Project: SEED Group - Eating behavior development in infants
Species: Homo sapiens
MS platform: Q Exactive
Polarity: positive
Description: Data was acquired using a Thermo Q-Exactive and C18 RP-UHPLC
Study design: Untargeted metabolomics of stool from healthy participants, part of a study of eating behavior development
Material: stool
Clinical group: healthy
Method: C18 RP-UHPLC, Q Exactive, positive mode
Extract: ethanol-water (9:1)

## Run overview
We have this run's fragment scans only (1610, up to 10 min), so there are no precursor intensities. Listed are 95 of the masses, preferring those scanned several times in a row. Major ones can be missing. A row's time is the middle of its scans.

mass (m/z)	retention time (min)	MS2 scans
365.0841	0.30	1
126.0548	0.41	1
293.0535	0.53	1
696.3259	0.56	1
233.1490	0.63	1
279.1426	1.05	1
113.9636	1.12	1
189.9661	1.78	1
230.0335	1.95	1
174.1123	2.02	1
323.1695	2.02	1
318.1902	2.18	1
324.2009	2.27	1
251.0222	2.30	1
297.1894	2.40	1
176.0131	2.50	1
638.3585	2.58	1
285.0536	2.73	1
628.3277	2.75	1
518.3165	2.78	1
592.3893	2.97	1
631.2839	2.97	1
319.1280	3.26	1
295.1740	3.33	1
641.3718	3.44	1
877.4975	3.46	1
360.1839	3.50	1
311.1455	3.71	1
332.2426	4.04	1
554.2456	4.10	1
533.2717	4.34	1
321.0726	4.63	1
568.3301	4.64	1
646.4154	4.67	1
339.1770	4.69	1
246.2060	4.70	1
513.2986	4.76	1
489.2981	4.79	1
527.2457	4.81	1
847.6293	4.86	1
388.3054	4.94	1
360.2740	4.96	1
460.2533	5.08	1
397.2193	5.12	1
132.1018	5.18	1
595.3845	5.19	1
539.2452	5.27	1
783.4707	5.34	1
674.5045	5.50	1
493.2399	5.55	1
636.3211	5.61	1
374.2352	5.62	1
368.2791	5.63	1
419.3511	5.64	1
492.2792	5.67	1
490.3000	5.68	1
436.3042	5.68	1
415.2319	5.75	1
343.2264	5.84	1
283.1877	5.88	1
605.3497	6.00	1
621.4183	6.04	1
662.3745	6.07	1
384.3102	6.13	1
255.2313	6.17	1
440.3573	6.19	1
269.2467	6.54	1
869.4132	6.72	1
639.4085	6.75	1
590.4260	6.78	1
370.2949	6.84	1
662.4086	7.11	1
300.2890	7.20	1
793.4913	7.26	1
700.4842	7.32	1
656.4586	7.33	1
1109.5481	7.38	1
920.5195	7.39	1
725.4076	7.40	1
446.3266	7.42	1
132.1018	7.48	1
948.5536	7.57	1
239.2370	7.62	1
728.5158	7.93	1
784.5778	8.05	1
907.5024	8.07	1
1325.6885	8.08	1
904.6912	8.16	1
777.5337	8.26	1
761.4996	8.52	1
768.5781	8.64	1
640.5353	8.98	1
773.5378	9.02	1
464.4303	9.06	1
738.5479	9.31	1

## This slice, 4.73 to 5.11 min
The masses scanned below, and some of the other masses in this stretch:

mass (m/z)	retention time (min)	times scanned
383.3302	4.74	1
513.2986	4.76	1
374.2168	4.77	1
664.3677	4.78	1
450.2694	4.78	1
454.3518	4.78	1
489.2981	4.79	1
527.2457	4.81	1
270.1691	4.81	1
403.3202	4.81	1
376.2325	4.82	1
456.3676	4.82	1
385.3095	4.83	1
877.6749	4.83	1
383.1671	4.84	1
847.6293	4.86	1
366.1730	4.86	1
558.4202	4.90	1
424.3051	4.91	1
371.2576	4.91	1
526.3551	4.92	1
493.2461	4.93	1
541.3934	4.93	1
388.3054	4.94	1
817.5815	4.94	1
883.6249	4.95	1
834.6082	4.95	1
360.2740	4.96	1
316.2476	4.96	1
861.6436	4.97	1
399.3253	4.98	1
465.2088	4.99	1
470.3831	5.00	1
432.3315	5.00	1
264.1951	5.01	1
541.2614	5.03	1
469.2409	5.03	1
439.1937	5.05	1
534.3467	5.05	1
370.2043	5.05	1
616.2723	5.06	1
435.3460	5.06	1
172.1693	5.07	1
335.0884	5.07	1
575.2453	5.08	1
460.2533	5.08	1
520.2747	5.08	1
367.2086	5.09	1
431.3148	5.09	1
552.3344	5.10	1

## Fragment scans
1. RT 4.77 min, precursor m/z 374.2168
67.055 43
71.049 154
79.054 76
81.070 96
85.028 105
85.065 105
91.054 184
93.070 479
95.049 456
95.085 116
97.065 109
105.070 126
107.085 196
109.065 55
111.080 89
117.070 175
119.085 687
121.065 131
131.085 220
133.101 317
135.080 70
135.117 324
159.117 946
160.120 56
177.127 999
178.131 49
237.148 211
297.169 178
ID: C18H32NO7+; most likely C18H28O7 as [M+NH4]+. No structure assigned. (p = 0.99).
Fragment ions:
- 297.169 = C16H25O5+ loss of C2H7NO2
- 237.148 = C14H21O3+ loss of C4H11NO4
- 177.127 = C12H17O+ loss of C6H15NO6
- 159.117 = C12H15+
- 135.117 = C10H15+
- 135.080 = C9H11O+
- 131.085 = C10H11+
- 121.065 = C8H9O+
- 119.085 = C9H11+
- 117.070 = C9H9+
- 111.080 = C7H11O+
- 109.065 = C7H9O+
- 107.085 = C8H11+
- 105.070 = C8H9+
- 97.065 = C6H9O+
- 95.085 = C7H11+
- 95.049 = C6H7O+
- 93.070 = C7H9+
- 91.054 = C7H7+
- 85.065 = C5H9O+
- 85.028 = C4H5O2+
- 81.070 = C6H9+
- 79.054 = C6H7+
- 71.049 = C4H7O+
- 67.055 = C5H7+

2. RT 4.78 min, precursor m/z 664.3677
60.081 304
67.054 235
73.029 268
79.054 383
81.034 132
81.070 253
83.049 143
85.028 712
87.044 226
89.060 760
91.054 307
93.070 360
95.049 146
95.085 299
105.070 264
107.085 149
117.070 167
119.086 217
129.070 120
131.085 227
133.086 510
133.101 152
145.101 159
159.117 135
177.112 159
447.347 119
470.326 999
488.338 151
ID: Best ion formula, uncertain: C35H54NO11+. (p = 0.59).
Fragment ions:
- 488.338 = C29H46NO5+ loss of C6H8O6
- 470.326 = C29H44NO4+ loss of C6H10O7
- 447.347 = C28H47O4+
- 177.112 = C8H17O4+
- 159.117 = C12H15+
- 145.101 = C11H13+
- 131.085 = C10H11+
- 129.070 = C10H9+
- 119.086 = C9H11+
- 117.070 = C9H9+
- 107.085 = C8H11+
- 105.070 = C8H9+
- 95.085 = C7H11+
- 95.049 = C6H7O+
- 93.070 = C7H9+
- 91.054 = C7H7+
- 89.060 = C4H9O2+
- 87.044 = C4H7O2+
- 85.028 = C4H5O2+
- 83.049 = C5H7O+
- 81.070 = C6H9+
- 81.034 = C5H5O+
- 79.054 = C6H7+
- 73.029 = C3H5O2+
- 67.054 = C5H7+
- 60.081 = C3H10N+

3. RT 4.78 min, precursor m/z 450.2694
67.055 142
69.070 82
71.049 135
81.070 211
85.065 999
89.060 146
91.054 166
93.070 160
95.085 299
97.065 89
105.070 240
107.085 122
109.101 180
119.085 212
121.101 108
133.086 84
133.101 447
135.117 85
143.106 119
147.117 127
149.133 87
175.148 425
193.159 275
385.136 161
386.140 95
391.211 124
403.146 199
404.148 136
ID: C21H40NO9+; most likely C21H36O9 as [M+NH4]+. No structure assigned. (p = 0.93).
Fragment ions:
- 193.159 = C13H21O+
- 175.148 = C13H19+
- 149.133 = C11H17+
- 147.117 = C11H15+
- 143.106 = C8H15O2+
- 135.117 = C10H15+
- 119.085 = C9H11+
- 109.101 = C8H13+
- 107.085 = C8H11+
- 105.070 = C8H9+
- 97.065 = C6H9O+
- 95.085 = C7H11+
- 93.070 = C7H9+
- 91.054 = C7H7+
- 89.060 = C4H9O2+
- 85.065 = C5H9O+
- 81.070 = C6H9+
- 71.049 = C4H7O+
- 69.070 = C5H9+
- 67.055 = C5H7+

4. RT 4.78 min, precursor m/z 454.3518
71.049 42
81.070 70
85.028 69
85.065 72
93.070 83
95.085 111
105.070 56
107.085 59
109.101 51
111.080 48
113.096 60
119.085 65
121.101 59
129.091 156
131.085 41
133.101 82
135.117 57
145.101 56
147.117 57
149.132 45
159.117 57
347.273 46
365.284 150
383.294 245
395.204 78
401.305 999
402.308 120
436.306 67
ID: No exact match. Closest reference: ChenoDeoxyCholic acid, CC(CCC(=O)O)C1CCC2C3C(O)CC4CC(O)CCC4(C)C3CCC12C ([M+NH4]+ 410.3265), shifted by +44.0262 (+C2H4O). That gives C26H44O5 ([M+NH4]+). The formula is firmer than the structure.
Fragment ions:
- 401.305 = C26H41O3+ loss of 2 H2O + NH3
- 383.294 = C26H39O2+
- 365.284 = C26H37O+
- 159.117 = C12H15+
- 149.132 = C11H17+
- 147.117 = C11H15+
- 145.101 = C11H13+
- 135.117 = C10H15+
- 131.085 = C10H11+
- 119.085 = C9H11+
- 113.096 = C7H13O+
- 111.080 = C7H11O+
- 109.101 = C8H13+
- 107.085 = C8H11+
- 105.070 = C8H9+
- 95.085 = C7H11+
- 93.070 = C7H9+
- 81.070 = C6H9+

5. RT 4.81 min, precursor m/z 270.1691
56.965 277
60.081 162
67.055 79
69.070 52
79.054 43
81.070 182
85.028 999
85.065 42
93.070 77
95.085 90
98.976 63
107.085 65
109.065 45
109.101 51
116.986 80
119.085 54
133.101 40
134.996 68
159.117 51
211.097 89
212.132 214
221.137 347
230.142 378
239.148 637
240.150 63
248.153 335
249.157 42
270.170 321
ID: CAR 7:2, C14H23NO4, [M+H]+; acylcarnitine by its class-specific fragments.
Fragment ions:
- 270.170 = C14H24NO4+ precursor
- 211.097 = C11H15O4+ loss of C3H9N
- 159.117 = C12H15+
- 119.085 = C9H11+ loss of C5H13NO4
- 109.101 = C8H13+ loss of C6H11NO4
- 109.065 = C7H9O+ loss of C7H15NO3
- 107.085 = C8H11+ loss of C6H13NO4
- 95.085 = C7H11+ loss of C7H13NO4
- 93.070 = C7H9+ loss of C7H15NO4
- 85.065 = C5H9O+ loss of C9H15NO3
- 85.028 = C4H5O2+ loss of C10H19NO2
- 81.070 = C6H9+ loss of C8H15NO4
- 79.054 = C6H7+ loss of C8H17NO4
- 69.070 = C5H9+
- 67.055 = C5H7+
- 60.081 = C3H10N+

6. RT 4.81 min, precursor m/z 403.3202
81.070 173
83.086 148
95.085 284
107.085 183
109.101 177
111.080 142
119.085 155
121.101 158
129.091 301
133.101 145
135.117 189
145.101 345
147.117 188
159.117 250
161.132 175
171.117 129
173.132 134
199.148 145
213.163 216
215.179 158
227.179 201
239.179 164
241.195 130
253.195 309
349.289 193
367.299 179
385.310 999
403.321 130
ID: Ion formula C26H43O3+; adduct and structure open. (p = 1.00). Likely class: Steroids and steroid derivatives.
Fragment ions:
- 403.321 = C26H43O3+ precursor
- 385.310 = C26H41O2+ loss of H2O
- 367.299 = C26H39O+ loss of 2 H2O
- 349.289 = C26H37+ loss of 3 H2O
- 241.195 = C18H25+ loss of C8H18O3
- 227.179 = C17H23+ loss of C9H20O3
- 215.179 = C16H23+ loss of C10H20O3
- 213.163 = C16H21+ loss of C10H22O3
- 199.148 = C15H19+
- 173.132 = C13H17+
- 171.117 = C13H15+
- 161.132 = C12H17+
- 159.117 = C12H15+
- 147.117 = C11H15+
- 145.101 = C11H13+
- 135.117 = C10H15+
- 129.091 = C7H13O2+
- 119.085 = C9H11+
- 111.080 = C7H11O+
- 109.101 = C8H13+
- 107.085 = C8H11+
- 95.085 = C7H11+
- 83.086 = C6H11+
- 81.070 = C6H9+

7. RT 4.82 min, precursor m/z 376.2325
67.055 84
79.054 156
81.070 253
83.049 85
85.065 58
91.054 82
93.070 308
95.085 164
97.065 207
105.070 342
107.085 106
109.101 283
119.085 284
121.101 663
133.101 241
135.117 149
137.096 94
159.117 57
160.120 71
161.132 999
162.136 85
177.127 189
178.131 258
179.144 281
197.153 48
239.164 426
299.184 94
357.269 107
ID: C18H34NO7+; most likely C18H30O7 as [M+NH4]+. No structure assigned. (p = 0.98).
Fragment ions:
- 299.184 = C16H27O5+ loss of C2H7NO2
- 239.164 = C14H23O3+ loss of C4H11NO4
- 197.153 = C12H21O2+ loss of C6H13NO5
- 179.144 = C12H19O+ loss of C6H15NO6
- 177.127 = C12H17O+
- 161.132 = C12H17+
- 159.117 = C12H15+
- 137.096 = C9H13O+
- 135.117 = C10H15+
- 119.085 = C9H11+
- 109.101 = C8H13+
- 107.085 = C8H11+
- 105.070 = C8H9+
- 97.065 = C6H9O+
- 95.085 = C7H11+
- 93.070 = C7H9+
- 91.054 = C7H7+
- 85.065 = C5H9O+
- 83.049 = C5H7O+
- 81.070 = C6H9+
- 79.054 = C6H7+
- 67.055 = C5H7+

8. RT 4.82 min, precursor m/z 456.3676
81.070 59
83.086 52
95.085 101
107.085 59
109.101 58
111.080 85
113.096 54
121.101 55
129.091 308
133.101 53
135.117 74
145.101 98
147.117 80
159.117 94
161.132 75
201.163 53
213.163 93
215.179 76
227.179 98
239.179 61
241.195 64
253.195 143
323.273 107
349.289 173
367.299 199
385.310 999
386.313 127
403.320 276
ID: [M+NH4]+ of C26H46O5; a weak lead is CC(O)C(O)CCC(C)C1CCC2C3C(O)CC4CC(O)CCC4(C)C3CC(O)C12C or something close to it. (p = 0.52).
Fragment ions:
- 403.320 = C26H43O3+ loss of 2 H2O + NH3
- 385.310 = C26H41O2+
- 367.299 = C26H39O+
- 323.273 = C24H35+
- 241.195 = C18H25+
- 239.179 = C18H23+
- 227.179 = C17H23+
- 215.179 = C16H23+
- 213.163 = C16H21+
- 201.163 = C15H21+
- 161.132 = C12H17+
- 159.117 = C12H15+
- 147.117 = C11H15+
- 145.101 = C11H13+
- 135.117 = C10H15+
- 129.091 = C7H13O2+
- 113.096 = C7H13O+
- 111.080 = C7H11O+
- 109.101 = C8H13+
- 107.085 = C8H11+
- 95.085 = C7H11+
- 83.086 = C6H11+
- 81.070 = C6H9+
Possible structures for C26H46O5 [M+NH4]+ (probability):
- CC(O)C(O)CCC(C)C1CCC2C3C(O)CC4CC(O)CCC4(C)C3CC(O)C12C, p=22%
- CC(CCC(O)CCO)C1CCC2C3C(O)CC4CC(O)CCC4(C)C3CC(O)C12C, p=13%
- not listed, p=65%

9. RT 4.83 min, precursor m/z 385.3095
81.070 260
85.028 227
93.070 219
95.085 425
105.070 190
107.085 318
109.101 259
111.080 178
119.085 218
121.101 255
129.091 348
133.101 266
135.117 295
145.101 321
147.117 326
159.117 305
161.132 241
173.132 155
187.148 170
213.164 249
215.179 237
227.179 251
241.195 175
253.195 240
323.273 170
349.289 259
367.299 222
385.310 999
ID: Level 3: related to the [M+H-H2O]+ ion of 24-oxocholesterol (LMST01010133), CC(C)C(=O)CCC(C)C1CCC2C3CC=C4CC(O)CCC4(C)C3CCC12C, with +O -CH2 (+1.9793 Da). That gives C26H41O2+. The formula is firmer than the structure.
Fragment ions:
- 385.310 = C26H41O2+ precursor
- 367.299 = C26H39O+ loss of H2O
- 253.195 = C19H25+ loss of C7H16O2
- 215.179 = C16H23+ loss of C10H18O2
- 213.164 = C16H21+ loss of C10H20O2
- 187.148 = C14H19+ loss of C12H22O2
- 173.132 = C13H17+
- 161.132 = C12H17+
- 159.117 = C12H15+
- 147.117 = C11H15+
- 145.101 = C11H13+
- 135.117 = C10H15+
- 129.091 = C7H13O2+
- 119.085 = C9H11+
- 111.080 = C7H11O+
- 109.101 = C8H13+
- 107.085 = C8H11+
- 105.070 = C8H9+
- 95.085 = C7H11+
- 93.070 = C7H9+
- 81.070 = C6H9+

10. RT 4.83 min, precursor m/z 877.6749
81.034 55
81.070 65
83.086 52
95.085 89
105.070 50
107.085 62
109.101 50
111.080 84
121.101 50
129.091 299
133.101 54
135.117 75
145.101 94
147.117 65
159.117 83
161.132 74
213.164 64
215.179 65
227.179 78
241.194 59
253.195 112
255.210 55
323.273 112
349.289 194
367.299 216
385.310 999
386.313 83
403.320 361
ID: Comes out with scan 8, and together they fit one molecule, C26H46O5, as [M+NH4]+ there and [2M+H]+ here. That would make the ion C52H93O10+.
Fragment ions:
- 403.320 = C26H43O3+
- 385.310 = C26H41O2+
- 367.299 = C26H39O+
- 349.289 = C26H37+
- 323.273 = C24H35+
- 255.210 = C19H27+
- 253.195 = C19H25+
- 241.194 = C18H25+
- 227.179 = C17H23+
- 215.179 = C16H23+
- 213.164 = C16H21+
- 161.132 = C12H17+
- 159.117 = C12H15+
- 147.117 = C11H15+
- 145.101 = C11H13+
- 135.117 = C10H15+
- 129.091 = C7H13O2+
- 111.080 = C7H11O+
- 109.101 = C8H13+
- 107.085 = C8H11+
- 105.070 = C8H9+
- 95.085 = C7H11+
- 83.086 = C6H11+
- 81.070 = C6H9+
- 81.034 = C5H5O+

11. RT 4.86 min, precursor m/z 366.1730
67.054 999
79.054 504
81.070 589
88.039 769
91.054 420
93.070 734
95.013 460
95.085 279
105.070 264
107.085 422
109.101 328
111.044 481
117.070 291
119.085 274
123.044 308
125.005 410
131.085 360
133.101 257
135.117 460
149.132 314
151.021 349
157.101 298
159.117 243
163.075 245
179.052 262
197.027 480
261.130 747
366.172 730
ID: Best ion formula, uncertain: C19H28NO4S+. (p = 0.70).
Fragment ions:
- 366.172 = C19H28NO4S+ precursor
- 261.130 = C16H21OS+ loss of C3H7NO3
- 197.027 = C9H9O3S+ loss of C10H19NO
- 179.052 = C10H11OS+ loss of C9H17NO3
- 163.075 = C10H11O2+
- 159.117 = C12H15+
- 157.101 = C12H13+
- 151.021 = C8H7OS+
- 149.132 = C11H17+
- 135.117 = C10H15+
- 131.085 = C10H11+
- 125.005 = C6H5OS+
- 123.044 = C7H7O2+
- 119.085 = C9H11+
- 117.070 = C9H9+
- 111.044 = C6H7O2+
- 109.101 = C8H13+
- 107.085 = C8H11+
- 105.070 = C8H9+
- 95.085 = C7H11+
- 95.013 = C5H3O2+
- 93.070 = C7H9+
- 91.054 = C7H7+
- 88.039 = C3H6NO2+
- 81.070 = C6H9+
- 79.054 = C6H7+
- 67.054 = C5H7+

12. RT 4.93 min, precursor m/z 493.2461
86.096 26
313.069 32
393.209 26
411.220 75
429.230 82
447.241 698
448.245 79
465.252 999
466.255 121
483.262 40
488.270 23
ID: Losses from the precursor: CO to 465.252, CH2O2 to 447.241. No formula scored well. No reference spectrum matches.

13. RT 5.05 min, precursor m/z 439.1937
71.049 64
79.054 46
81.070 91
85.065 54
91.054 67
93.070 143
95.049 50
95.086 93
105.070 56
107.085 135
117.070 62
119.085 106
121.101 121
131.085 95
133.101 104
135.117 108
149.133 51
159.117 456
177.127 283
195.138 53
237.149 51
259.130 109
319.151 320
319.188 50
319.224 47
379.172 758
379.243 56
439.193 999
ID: C20H32NaO9+; most likely C20H32O9 as [M+Na]+. No structure assigned. (p = 0.96).
Fragment ions:
- 439.193 = C20H32NaO9+ precursor
- 379.172 = C18H28NaO7+ loss of C2H4O2
- 319.188 = C17H28NaO4+ loss of C3H4O5
- 319.151 = C16H24NaO5+ loss of C4H8O4
- 259.130 = C14H20NaO3+ loss of C6H12O6
- 237.149 = C14H21O3+
- 195.138 = C12H19O2+
- 177.127 = C12H17O+
- 159.117 = C12H15+
- 149.133 = C11H17+
- 135.117 = C10H15+
- 131.085 = C10H11+
- 119.085 = C9H11+
- 117.070 = C9H9+
- 107.085 = C8H11+
- 105.070 = C8H9+
- 95.086 = C7H11+
- 95.049 = C6H7O+
- 93.070 = C7H9+
- 91.054 = C7H7+
- 85.065 = C5H9O+
- 81.070 = C6H9+
- 79.054 = C6H7+
- 71.049 = C4H7O+

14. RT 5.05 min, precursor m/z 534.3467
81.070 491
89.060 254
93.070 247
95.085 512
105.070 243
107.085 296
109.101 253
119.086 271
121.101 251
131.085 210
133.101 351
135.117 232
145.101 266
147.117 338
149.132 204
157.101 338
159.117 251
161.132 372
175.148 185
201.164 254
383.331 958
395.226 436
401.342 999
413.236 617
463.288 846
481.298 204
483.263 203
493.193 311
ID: C27H52NO7S+; most likely C27H48O7S as [M+NH4]+. No structure assigned. (p = 0.95).
Fragment ions:
- 481.298 = C27H45O5S+ loss of 2 H2O + NH3
- 463.288 = C27H43O4S+
- 201.164 = C15H21+
- 175.148 = C13H19+
- 161.132 = C12H17+
- 159.117 = C12H15+
- 157.101 = C12H13+
- 149.132 = C11H17+
- 147.117 = C11H15+
- 145.101 = C11H13+
- 135.117 = C10H15+
- 131.085 = C10H11+
- 119.086 = C9H11+
- 109.101 = C8H13+
- 107.085 = C8H11+
- 105.070 = C8H9+
- 95.085 = C7H11+
- 93.070 = C7H9+
- 81.070 = C6H9+
Possible structures for C27H48O7S [M+NH4]+ (probability):
- CC(CCCC(C)C1CCC2C3C(O)CC4CC(O)CCC4(C)C3CC(O)C12C)COS(=O)(=O)O (in silico), p=13%
- not listed, p=87%

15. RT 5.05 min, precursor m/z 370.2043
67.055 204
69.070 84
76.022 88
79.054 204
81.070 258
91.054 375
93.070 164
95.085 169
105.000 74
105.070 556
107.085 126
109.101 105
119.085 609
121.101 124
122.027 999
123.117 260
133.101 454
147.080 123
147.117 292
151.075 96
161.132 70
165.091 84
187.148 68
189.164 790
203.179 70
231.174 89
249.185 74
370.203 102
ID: C19H32NO4S+; most likely C19H31NO4S as [M+H]+. No structure assigned. (p = 0.92).
Fragment ions:
- 370.203 = C19H32NO4S+ precursor
- 249.185 = C16H25O2+ loss of C3H7NO2S
- 231.174 = C16H23O+ loss of C3H9NO3S
- 203.179 = C15H23+ loss of C4H9NO4S
- 189.164 = C14H21+ loss of C5H11NO4S
- 187.148 = C14H19+ loss of C5H13NO4S
- 165.091 = C10H13O2+
- 161.132 = C12H17+
- 151.075 = C9H11O2+
- 147.117 = C11H15+
- 147.080 = C10H11O+
- 123.117 = C9H15+
- 122.027 = C3H8NO2S+
- 119.085 = C9H11+
- 109.101 = C8H13+
- 107.085 = C8H11+
- 105.070 = C8H9+
- 105.000 = C3H5O2S+
- 95.085 = C7H11+
- 93.070 = C7H9+
- 91.054 = C7H7+
- 81.070 = C6H9+
- 79.054 = C6H7+
- 76.022 = C2H6NS+
- 69.070 = C5H9+
- 67.055 = C5H7+
Possible structures for C19H31NO4S [M+H]+ (probability):
- CCCCCCCC=CC=CC=CC(CC(=O)O)SCC(N)C(=O)O (in silico), p=14%
- not listed, p=86%

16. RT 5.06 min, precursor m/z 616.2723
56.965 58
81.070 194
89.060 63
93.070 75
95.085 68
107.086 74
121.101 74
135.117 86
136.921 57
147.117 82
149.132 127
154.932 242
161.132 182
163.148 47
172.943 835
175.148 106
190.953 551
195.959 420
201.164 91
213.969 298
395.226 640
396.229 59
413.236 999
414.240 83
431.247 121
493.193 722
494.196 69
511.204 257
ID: By mass alone: 161.132 C12H17+, 149.132 C11H17+, 147.117 C11H15+, 135.117 C10H15+, 107.086 C8H11+, 95.085 C7H11+, 93.070 C7H9+, 89.060 C4H9O2+, 81.070 C6H9+. No formula scored well. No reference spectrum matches.

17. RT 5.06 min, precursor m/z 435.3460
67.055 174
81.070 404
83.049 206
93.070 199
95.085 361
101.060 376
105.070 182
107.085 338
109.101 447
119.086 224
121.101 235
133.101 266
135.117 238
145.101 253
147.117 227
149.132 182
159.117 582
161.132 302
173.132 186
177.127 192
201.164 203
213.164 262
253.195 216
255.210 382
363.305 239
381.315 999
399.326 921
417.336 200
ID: Ion formula C27H47O4+; adduct and structure open. (p = 1.00). Likely class: Steroids and steroid derivatives.
Fragment ions:
- 417.336 = C27H45O3+ loss of H2O
- 399.326 = C27H43O2+ loss of 2 H2O
- 381.315 = C27H41O+ loss of 3 H2O
- 363.305 = C27H39+
- 213.164 = C16H21+
- 201.164 = C15H21+
- 177.127 = C12H17O+
- 173.132 = C13H17+
- 161.132 = C12H17+
- 159.117 = C12H15+
- 149.132 = C11H17+
- 147.117 = C11H15+
- 145.101 = C11H13+
- 135.117 = C10H15+
- 119.086 = C9H11+
- 109.101 = C8H13+
- 107.085 = C8H11+
- 105.070 = C8H9+
- 101.060 = C5H9O2+
- 95.085 = C7H11+
- 93.070 = C7H9+
- 83.049 = C5H7O+
- 81.070 = C6H9+
- 67.055 = C5H7+

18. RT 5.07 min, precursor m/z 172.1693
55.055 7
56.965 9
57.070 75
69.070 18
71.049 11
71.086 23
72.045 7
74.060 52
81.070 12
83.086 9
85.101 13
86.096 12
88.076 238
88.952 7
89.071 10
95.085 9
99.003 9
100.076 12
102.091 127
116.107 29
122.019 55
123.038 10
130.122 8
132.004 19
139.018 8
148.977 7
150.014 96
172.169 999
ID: Likely Decanamide, CCCCCCCCCC(N)=O (C10H21NO, [M+H]+). (p = 0.72).
Fragment ions:
- 172.169 = C10H22NO+ precursor
- 116.107 = C6H14NO+ loss of C4H8
- 102.091 = C5H12NO+ loss of C5H10
- 100.076 = C5H10NO+ loss of C5H12
- 88.076 = C4H10NO+ loss of C6H12
- 86.096 = C5H12N+ loss of C5H10O
- 85.101 = C6H13+ loss of C4H9NO
- 81.070 = C6H9+
- 74.060 = C3H8NO+ loss of C7H14
- 71.086 = C5H11+ loss of C5H11NO
- 71.049 = C4H7O+ loss of C6H15N
- 69.070 = C5H9+ loss of C5H13NO
- 57.070 = C4H9+ loss of C6H13NO
Possible structures for C10H21NO [M+H]+ (probability):
- Decanamide, CCCCCCCCCC(N)=O, p=72%
- not listed, p=28%

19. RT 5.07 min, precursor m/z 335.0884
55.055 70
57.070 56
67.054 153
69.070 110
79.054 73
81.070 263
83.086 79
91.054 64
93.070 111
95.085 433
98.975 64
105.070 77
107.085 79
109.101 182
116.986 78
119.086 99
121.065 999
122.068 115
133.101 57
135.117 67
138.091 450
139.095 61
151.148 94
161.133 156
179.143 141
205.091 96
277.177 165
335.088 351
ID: By mass alone: 151.148 C11H19+, 138.091 C8H12NO+, 135.117 C10H15+, 121.065 C8H9O+, 119.086 C9H11+, 109.101 C8H13+, 107.085 C8H11+, 105.070 C8H9+, 95.085 C7H11+, 93.070 C7H9+, 91.054 C7H7+, 83.086 C6H11+, 81.070 C6H9+, 79.054 C6H7+, 69.070 C5H9+, 67.054 C5H7+, 57.070 C4H9+, 55.055 C4H7+. Candidate ion formulas, none certain: C12H19N2O7S+ 0.09. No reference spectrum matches.

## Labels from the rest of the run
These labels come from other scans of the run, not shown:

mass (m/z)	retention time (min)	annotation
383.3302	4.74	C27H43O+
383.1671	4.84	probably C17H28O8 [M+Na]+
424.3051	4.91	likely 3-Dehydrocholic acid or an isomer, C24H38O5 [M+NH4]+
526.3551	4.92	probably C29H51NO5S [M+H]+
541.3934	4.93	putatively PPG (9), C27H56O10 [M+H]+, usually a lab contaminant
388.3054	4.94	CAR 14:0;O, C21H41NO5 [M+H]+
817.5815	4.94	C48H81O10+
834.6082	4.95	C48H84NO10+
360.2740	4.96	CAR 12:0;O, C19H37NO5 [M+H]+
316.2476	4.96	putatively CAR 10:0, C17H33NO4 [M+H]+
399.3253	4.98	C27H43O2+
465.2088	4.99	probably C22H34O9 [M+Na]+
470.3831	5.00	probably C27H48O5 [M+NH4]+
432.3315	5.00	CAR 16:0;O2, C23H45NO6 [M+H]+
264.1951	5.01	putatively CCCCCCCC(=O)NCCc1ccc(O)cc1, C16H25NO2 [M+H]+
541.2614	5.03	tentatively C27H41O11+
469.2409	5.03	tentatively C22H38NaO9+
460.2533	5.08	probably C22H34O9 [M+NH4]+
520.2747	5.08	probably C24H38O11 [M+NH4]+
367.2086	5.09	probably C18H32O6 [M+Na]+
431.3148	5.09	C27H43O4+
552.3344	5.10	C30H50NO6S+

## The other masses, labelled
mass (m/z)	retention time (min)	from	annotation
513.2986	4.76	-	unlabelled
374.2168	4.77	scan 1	probably C18H28O7 [M+NH4]+
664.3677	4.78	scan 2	tentatively C35H54NO11+
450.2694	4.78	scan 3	probably C21H36O9 [M+NH4]+
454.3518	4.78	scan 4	probably C26H44O5 [M+NH4]+
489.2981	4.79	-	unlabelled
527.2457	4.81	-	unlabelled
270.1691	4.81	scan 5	CAR 7:2, C14H23NO4 [M+H]+
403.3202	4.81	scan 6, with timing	probably [M+H-2H2O]+ of the molecule that gives 456.3676 (C26H46O5)
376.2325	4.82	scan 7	probably C18H30O7 [M+NH4]+
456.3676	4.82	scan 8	tentatively CC(O)C(O)CCC(C)C1CCC2C3C(O)CC4CC(O)CCC4(C)C3CC(O)C12C or an isomer, C26H46O5 [M+NH4]+
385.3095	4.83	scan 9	C26H41O2+
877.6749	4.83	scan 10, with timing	probably [2M+H]+ of the molecule that gives 456.3676 (C26H46O5)
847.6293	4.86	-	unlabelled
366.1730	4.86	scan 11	tentatively C19H28NO4S+
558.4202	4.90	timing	probably [M+NH4]+ of the molecule that gives 541.3934 (putatively PPG (9)), usually a lab contaminant
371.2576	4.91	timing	probably [M+H-2H2O]+ of the molecule that gives 424.3051 (likely 3-Dehydrocholic acid or an isomer)
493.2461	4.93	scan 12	unlabelled
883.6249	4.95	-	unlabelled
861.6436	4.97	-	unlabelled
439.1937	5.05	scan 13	probably C20H32O9 [M+Na]+
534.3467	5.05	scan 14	probably C27H48O7S [M+NH4]+
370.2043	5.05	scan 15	probably C19H31NO4S [M+H]+
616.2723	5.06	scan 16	unlabelled
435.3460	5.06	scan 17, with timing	probably [M+H-H2O]+ of the molecule that gives 470.3831 (C27H48O5)
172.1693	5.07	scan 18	likely Decanamide, C10H21NO [M+H]+
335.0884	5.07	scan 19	unlabelled
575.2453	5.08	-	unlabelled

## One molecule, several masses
- At 4.82 min, 3 masses probably come from one molecule, tentatively CC(O)C(O)CCC(C)C1CCC2C3C(O)CC4CC(O)CCC4(C)C3CC(O)C12C or an isomer (C26H46O5): 456.3676 [M+NH4]+, 403.3202 [M+H-2H2O]+ and 877.6749 [2M+H]+.
- At 4.91 min, 2 masses probably come from one molecule, likely 3-Dehydrocholic acid or an isomer (C24H38O5): 424.3051 [M+NH4]+ and 371.2576 [M+H-2H2O]+.
- At 4.93 min, 2 masses probably come from one molecule, putatively PPG (9) (C27H56O10), usually a lab contaminant: 541.3934 [M+H]+ and 558.4202 [M+NH4]+.
- At 5.00 min, 2 masses probably come from one molecule, C27H48O5: 470.3831 [M+NH4]+ and 435.3460 [M+H-H2O]+.